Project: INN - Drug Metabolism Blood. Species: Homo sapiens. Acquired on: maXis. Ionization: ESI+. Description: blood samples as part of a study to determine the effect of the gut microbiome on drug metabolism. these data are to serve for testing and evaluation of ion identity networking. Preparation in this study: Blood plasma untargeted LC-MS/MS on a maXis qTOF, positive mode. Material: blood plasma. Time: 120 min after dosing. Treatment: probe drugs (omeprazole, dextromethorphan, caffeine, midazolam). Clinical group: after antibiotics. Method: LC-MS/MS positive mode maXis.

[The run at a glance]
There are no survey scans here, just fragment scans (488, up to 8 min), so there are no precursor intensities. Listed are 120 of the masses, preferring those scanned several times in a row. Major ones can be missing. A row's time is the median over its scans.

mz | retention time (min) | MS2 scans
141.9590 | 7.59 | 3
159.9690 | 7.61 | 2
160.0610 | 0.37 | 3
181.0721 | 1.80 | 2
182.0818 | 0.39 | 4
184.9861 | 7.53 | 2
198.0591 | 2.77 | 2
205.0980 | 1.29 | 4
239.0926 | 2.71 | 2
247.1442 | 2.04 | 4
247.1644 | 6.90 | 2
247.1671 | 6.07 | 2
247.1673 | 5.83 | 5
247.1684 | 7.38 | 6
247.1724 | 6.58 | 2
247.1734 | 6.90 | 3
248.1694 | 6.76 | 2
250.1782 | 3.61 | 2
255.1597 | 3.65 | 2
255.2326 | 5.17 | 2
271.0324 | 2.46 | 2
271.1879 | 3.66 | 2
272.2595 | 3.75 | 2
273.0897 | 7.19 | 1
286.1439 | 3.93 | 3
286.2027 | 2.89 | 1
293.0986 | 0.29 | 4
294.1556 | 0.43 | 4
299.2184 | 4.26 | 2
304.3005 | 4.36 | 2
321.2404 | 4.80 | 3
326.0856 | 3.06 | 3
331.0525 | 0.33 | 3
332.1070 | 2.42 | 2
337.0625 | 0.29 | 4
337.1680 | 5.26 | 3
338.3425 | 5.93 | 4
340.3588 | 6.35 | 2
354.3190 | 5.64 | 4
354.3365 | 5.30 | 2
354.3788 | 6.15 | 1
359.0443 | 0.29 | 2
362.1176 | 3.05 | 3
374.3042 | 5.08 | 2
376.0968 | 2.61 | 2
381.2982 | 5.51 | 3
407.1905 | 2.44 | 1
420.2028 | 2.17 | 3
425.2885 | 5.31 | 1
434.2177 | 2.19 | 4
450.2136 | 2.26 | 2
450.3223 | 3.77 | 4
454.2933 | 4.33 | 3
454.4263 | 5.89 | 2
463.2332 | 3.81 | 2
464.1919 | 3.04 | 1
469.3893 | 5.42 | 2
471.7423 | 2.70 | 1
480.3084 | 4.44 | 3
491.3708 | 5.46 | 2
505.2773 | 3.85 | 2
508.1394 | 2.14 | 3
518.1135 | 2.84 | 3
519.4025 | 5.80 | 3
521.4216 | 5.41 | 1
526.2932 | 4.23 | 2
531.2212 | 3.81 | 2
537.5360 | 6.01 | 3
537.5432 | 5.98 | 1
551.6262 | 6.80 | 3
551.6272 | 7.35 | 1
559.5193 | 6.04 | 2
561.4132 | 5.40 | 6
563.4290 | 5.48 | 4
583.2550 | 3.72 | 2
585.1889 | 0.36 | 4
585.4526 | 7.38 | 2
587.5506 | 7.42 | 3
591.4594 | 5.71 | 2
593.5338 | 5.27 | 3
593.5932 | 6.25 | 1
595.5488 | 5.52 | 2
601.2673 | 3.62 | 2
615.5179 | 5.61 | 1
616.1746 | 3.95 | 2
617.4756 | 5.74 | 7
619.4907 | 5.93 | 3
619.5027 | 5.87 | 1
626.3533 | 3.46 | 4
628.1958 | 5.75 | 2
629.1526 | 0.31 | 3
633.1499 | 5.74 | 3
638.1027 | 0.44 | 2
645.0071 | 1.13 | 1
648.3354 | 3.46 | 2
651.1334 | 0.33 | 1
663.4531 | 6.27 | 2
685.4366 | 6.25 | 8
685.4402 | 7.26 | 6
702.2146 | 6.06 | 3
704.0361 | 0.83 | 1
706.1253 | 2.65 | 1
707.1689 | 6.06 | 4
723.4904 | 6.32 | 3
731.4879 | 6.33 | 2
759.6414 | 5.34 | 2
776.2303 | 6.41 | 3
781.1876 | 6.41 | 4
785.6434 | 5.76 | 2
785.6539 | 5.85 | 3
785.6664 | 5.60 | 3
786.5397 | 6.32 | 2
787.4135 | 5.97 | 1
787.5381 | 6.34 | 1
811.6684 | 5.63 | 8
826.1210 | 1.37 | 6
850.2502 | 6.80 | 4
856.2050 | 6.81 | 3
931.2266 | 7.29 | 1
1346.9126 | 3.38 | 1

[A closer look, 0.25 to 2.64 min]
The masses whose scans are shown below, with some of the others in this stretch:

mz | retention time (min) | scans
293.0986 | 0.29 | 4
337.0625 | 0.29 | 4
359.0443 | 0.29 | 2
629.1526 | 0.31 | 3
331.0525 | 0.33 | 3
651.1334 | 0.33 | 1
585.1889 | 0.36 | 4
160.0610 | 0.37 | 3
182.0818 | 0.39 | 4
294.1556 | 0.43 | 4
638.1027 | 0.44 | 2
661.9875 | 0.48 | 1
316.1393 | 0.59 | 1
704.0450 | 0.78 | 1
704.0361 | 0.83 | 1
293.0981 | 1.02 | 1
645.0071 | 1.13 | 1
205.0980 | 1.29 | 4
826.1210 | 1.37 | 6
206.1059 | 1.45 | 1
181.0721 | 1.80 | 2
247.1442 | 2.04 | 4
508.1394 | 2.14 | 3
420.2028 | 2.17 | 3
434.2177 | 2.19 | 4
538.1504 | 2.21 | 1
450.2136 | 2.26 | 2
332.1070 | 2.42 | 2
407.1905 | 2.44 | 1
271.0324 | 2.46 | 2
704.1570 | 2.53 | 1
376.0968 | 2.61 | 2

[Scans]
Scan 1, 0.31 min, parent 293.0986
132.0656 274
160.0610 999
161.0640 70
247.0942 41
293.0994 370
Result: Level 2: EDTA | C10H16N2O8 | [M+H]+ | O=C(O)CN(CCN(CC(=O)O)CC(=O)O)CC(=O)O Regioisomers cannot be ruled out by MS2.
Fragment ions: 132.0656 C5H10NO3+ (loss of C5H7NO5); 160.0610 C6H10NO4+ (*CCN(CC(=O)O)CC(=O)O); 247.0942 C9H15N2O6+ (loss of CH2O2); 293.0994 C10H17N2O8+ precursor

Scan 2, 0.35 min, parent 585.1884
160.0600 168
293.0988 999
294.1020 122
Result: Elutes with scan 1, and the two masses fit one molecule, C10H16N2O8, as [M+H]+ there and [2M+H]+ here. That would make the ion C20H33N4O16+.
Fragment ions: 160.0600 C6H10NO4+

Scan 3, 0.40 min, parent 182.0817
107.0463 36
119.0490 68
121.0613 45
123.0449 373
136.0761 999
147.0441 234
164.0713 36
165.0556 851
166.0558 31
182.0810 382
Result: Neutral formula C9H11NO3 ([M+H]+); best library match Tyrosine, SMILES NC(Cc1ccc(O)cc1)C(=O)O.
Fragment ions: 119.0490 C8H7O+ (loss of CH5NO2); 123.0449 C7H7O2+ (loss of C2H5NO); 136.0761 C8H10NO+ (loss of CH2O2); 147.0441 C9H7O2+ (loss of H2O + NH3); 165.0556 C9H9O3+ (loss of NH3); 182.0810 C9H12NO3+ precursor

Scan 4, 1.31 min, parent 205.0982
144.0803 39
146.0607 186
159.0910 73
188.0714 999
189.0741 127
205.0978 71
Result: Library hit: Tryptophan; C11H12N2O2; [M+H]+; NC(Cc1c[nH]c2ccccc12)C(=O)O. Ambiguous: O=C(O)CNCc1c[nH]c2ccccc12 fits too.
Fragment ions: 144.0803 C10H10N+ (loss of CH3NO2); 146.0607 C9H8NO+ (loss of C2H5NO); 159.0910 C10H11N2+ (loss of CH2O2); 188.0714 C11H10NO2+ (loss of NH3); 205.0978 C11H13N2O2+ precursor

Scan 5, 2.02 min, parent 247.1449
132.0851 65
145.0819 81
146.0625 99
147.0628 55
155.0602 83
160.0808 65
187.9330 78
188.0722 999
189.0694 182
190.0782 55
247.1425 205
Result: Ion formula C14H19N2O2+; adduct and structure open. A better scan would help confirm this. (p = 0.98).
Fragment ions: 188.0722 C11H10NO2+ (loss of C3H9N); 247.1425 C14H19N2O2+ precursor

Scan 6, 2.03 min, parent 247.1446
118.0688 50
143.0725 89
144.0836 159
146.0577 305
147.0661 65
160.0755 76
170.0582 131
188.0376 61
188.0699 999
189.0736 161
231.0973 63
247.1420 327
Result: Ion formula C14H19N2O2+; adduct and structure open. (p = 1.00).
Fragment ions: 160.0755 C10H10NO+ (loss of C4H9NO); 170.0582 C11H8NO+; 188.0699 C11H10NO2+ (loss of C3H9N); 247.1420 C14H19N2O2+ precursor

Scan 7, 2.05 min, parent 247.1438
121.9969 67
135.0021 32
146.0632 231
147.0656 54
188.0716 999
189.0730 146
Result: Ion formula C14H19N2O2+; adduct and structure open. A better scan would help confirm this. (p = 0.98).
Fragment ions: 188.0716 C11H10NO2+ (loss of C3H9N)

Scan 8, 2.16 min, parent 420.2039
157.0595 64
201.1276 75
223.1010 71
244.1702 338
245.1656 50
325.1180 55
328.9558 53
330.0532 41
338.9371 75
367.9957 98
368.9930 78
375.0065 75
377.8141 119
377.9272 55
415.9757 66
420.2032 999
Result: Best ion formula, uncertain: C22H30NO7+. A better scan would help confirm this.

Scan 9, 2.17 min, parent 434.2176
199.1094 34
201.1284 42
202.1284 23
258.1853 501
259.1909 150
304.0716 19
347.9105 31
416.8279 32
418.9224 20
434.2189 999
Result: [M+H]+ of C23H31NO7; a weak lead is dextrorphan O-glucuronide, CN1CCC23CCCCC2C1Cc1ccc(OC2OC(C(=O)O)C(O)C(O)C2O)cc13 or something close to it. (p = 0.67).
Fragment ions: 199.1094 C14H15O+; 201.1284 C14H17O+; 258.1853 C17H24NO+ (loss of C6H8O6); 434.2189 C23H32NO7+ precursor

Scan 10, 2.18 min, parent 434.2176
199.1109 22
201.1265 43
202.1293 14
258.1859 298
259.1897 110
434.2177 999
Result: [M+H]+ of C23H31NO7; a weak lead is dextrorphan O-glucuronide, CN1CCC23CCCCC2C1Cc1ccc(OC2OC(C(=O)O)C(O)C(O)C2O)cc13 or something close to it. (p = 0.67). Likely class: Morphinans.
Fragment ions: 199.1109 C14H15O+; 201.1265 C14H17O+; 258.1859 C17H24NO+ (loss of C6H8O6); 434.2177 C23H32NO7+ precursor

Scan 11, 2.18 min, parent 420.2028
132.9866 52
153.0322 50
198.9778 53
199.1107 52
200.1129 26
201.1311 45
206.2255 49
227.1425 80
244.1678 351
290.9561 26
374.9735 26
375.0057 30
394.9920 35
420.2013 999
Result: Best ion formula, uncertain: C22H30NO7+. A better scan would help confirm this. (p = 0.70).
Fragment ions: 199.1107 C14H15O+; 227.1425 C16H19O+ (loss of C6H11NO6); 244.1678 C16H22NO+ (loss of C6H8O6); 420.2013 C22H30NO7+ precursor
Ranked candidates for C22H29NO7 [M+H]+: O=C(O)C1OC(Oc2ccc3c(c2)C24CCCCC2C(C3)NCC4)C(O)C(O)C1O: 25%; O=C(O)C1OC(Oc2ccc3c(c2)C24CCNC(CC2)CC4CC3)C(O)C(O)C1O: 5%; not listed: 70%

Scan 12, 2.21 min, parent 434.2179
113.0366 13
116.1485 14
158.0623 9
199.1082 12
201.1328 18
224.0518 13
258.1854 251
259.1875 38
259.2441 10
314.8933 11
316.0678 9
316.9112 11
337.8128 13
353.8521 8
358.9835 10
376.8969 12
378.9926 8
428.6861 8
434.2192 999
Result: Best ion formula, uncertain: C23H32NO7+. A better scan would help confirm this. (p = 0.74).
Fragment ions: 258.1854 C17H24NO+ (loss of C6H8O6); 434.2192 C23H32NO7+ precursor
Ranked candidates for C23H31NO7 [M+H]+: dextrorphan O-glucuronide, CN1CCC23CCCCC2C1Cc1ccc(OC2OC(C(=O)O)C(O)C(O)C2O)cc13: 24%; CN1CCC23CCC1CC2CCc1ccc(OC2OC(C(=O)O)C(O)C(O)C2O)cc13: 3%; not listed: 73%

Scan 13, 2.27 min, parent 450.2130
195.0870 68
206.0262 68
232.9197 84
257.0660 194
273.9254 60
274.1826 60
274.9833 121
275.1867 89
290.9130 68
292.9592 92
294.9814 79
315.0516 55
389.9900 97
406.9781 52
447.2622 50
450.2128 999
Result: Best ion formula, uncertain: C23H32NO8+. A better scan would help confirm this.

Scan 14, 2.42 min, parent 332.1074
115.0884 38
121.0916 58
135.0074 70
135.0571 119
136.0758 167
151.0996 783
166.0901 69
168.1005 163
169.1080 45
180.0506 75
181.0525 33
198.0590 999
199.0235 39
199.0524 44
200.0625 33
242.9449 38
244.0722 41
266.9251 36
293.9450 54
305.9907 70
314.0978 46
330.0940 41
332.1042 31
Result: [M+H]+ of C16H17N3O3S, probably COc1c(C)cnc(CS(=O)c2nc3ccc(O)cc3[nH]2)c1C. (p = 0.72).
Fragment ions: 136.0758 C8H10NO+ (*c1ncc(C)c(OC)c1C); 168.1005 C9H14NO2+ (loss of C7H4N2OS); 198.0590 C9H12NO2S+ (*S(=O)Cc1ncc(C)c(OC)c1C); 314.0978 C16H16N3O2S+ (loss of H2O); 332.1042 C16H18N3O3S+ precursor
Ranked candidates for C16H17N3O3S [M+H]+: COc1c(C)cnc(CS(=O)c2nc3ccc(O)cc3[nH]2)c1C: 72%; COc1c(C)cnc(CS(=O)c2nc3c([nH]2)C=CCC3=O)c1C: 3%; not listed: 25%

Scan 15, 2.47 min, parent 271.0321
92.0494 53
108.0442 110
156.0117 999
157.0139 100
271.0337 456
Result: C9H10N4O2S2, seen as [M+H]+. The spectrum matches sulfamethizole, Cc1nnc(NS(=O)(=O)c2ccc(N)cc2)s1 (MSI level 2).
Fragment ions: 92.0494 C6H6N+ (*c1ccc(N)cc1); 108.0442 C6H6NO+ (loss of C3H5N3OS2); 156.0117 C6H6NO2S+ (*S(=O)(=O)c1ccc(N)cc1); 271.0337 C9H11N4O2S2+ precursor

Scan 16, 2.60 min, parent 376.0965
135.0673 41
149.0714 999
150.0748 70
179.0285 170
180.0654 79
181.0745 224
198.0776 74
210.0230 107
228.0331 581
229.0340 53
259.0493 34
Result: C17H17N3O5S, [M+H]+, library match (level 2). SMILES COc1ccc2[nH]c(S(=O)Cc3ncc(C(=O)O)c(OC)c3C)nc2c1 Isomers are not excluded.
Fragment ions: 149.0714 C8H9N2O+ (*c1nc2cc(OC)ccc2[nH]1); 179.0285 C8H7N2OS+ (loss of C9H11NO4); 180.0654 C9H10NO3+ (*Cc1ncc(C(=O)O)c(OC)c1C); 181.0745 C12H9N2+ (loss of C5H9NO5S); 210.0230 C9H8NO3S+ (loss of C8H10N2O2); 228.0331 C9H10NO4S+ (*S(=O)Cc1ncc(C(=O)O)c(OC)c1C)

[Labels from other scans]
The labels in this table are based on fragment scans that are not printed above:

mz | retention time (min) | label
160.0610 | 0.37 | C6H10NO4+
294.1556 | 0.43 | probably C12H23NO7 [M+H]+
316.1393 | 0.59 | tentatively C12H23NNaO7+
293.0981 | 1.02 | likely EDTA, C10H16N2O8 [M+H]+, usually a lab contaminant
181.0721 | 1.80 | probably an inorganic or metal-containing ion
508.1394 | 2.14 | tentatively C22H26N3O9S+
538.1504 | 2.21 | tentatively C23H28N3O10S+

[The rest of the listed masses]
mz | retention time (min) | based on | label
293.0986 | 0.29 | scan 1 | putatively EDTA, C10H16N2O8 [M+H]+, usually a lab contaminant
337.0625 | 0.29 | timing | probably [M+2Na-H]+ of the molecule that gives 293.0986 (putatively EDTA), usually a lab contaminant
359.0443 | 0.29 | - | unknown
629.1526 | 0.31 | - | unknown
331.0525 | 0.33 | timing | probably [M+K]+ of the molecule that gives 293.0986 (putatively EDTA), usually a lab contaminant
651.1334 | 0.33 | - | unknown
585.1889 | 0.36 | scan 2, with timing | probably [2M+H]+ of the molecule that gives 293.0986 (putatively EDTA), usually a lab contaminant
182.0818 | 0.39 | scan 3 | putatively Tyrosine, C9H11NO3 [M+H]+
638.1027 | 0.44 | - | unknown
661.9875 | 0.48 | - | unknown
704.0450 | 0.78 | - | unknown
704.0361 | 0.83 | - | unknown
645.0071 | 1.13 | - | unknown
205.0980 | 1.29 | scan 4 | putatively Tryptophan or an isomer, C11H12N2O2 [M+H]+
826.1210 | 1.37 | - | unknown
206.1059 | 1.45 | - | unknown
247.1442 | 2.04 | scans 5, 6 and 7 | probably C14H19N2O2+
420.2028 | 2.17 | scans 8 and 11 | tentatively C22H30NO7+
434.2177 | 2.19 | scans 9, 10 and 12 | tentatively dextrorphan O-glucuronide or an isomer, C23H31NO7 [M+H]+
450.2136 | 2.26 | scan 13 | tentatively C23H32NO8+
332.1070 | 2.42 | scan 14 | likely COc1c(C)cnc(CS(=O)c2nc3ccc(O)cc3[nH]2)c1C, C16H17N3O3S [M+H]+
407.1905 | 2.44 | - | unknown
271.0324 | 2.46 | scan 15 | putatively sulfamethizole, C9H10N4O2S2 [M+H]+, often an added standard
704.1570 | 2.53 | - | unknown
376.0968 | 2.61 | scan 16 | putatively COc1ccc2[nH]c(S(=O)Cc3ncc(C(=O)O)c(OC)c3C)nc2c1, C17H17N3O5S [M+H]+

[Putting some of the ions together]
- At 0.29 min, 4 masses probably come from one molecule, putatively EDTA (C10H16N2O8), usually a lab contaminant: 293.0986 [M+H]+, 331.0525 [M+K]+, 337.0625 [M+2Na-H]+ and 585.1889 [2M+H]+.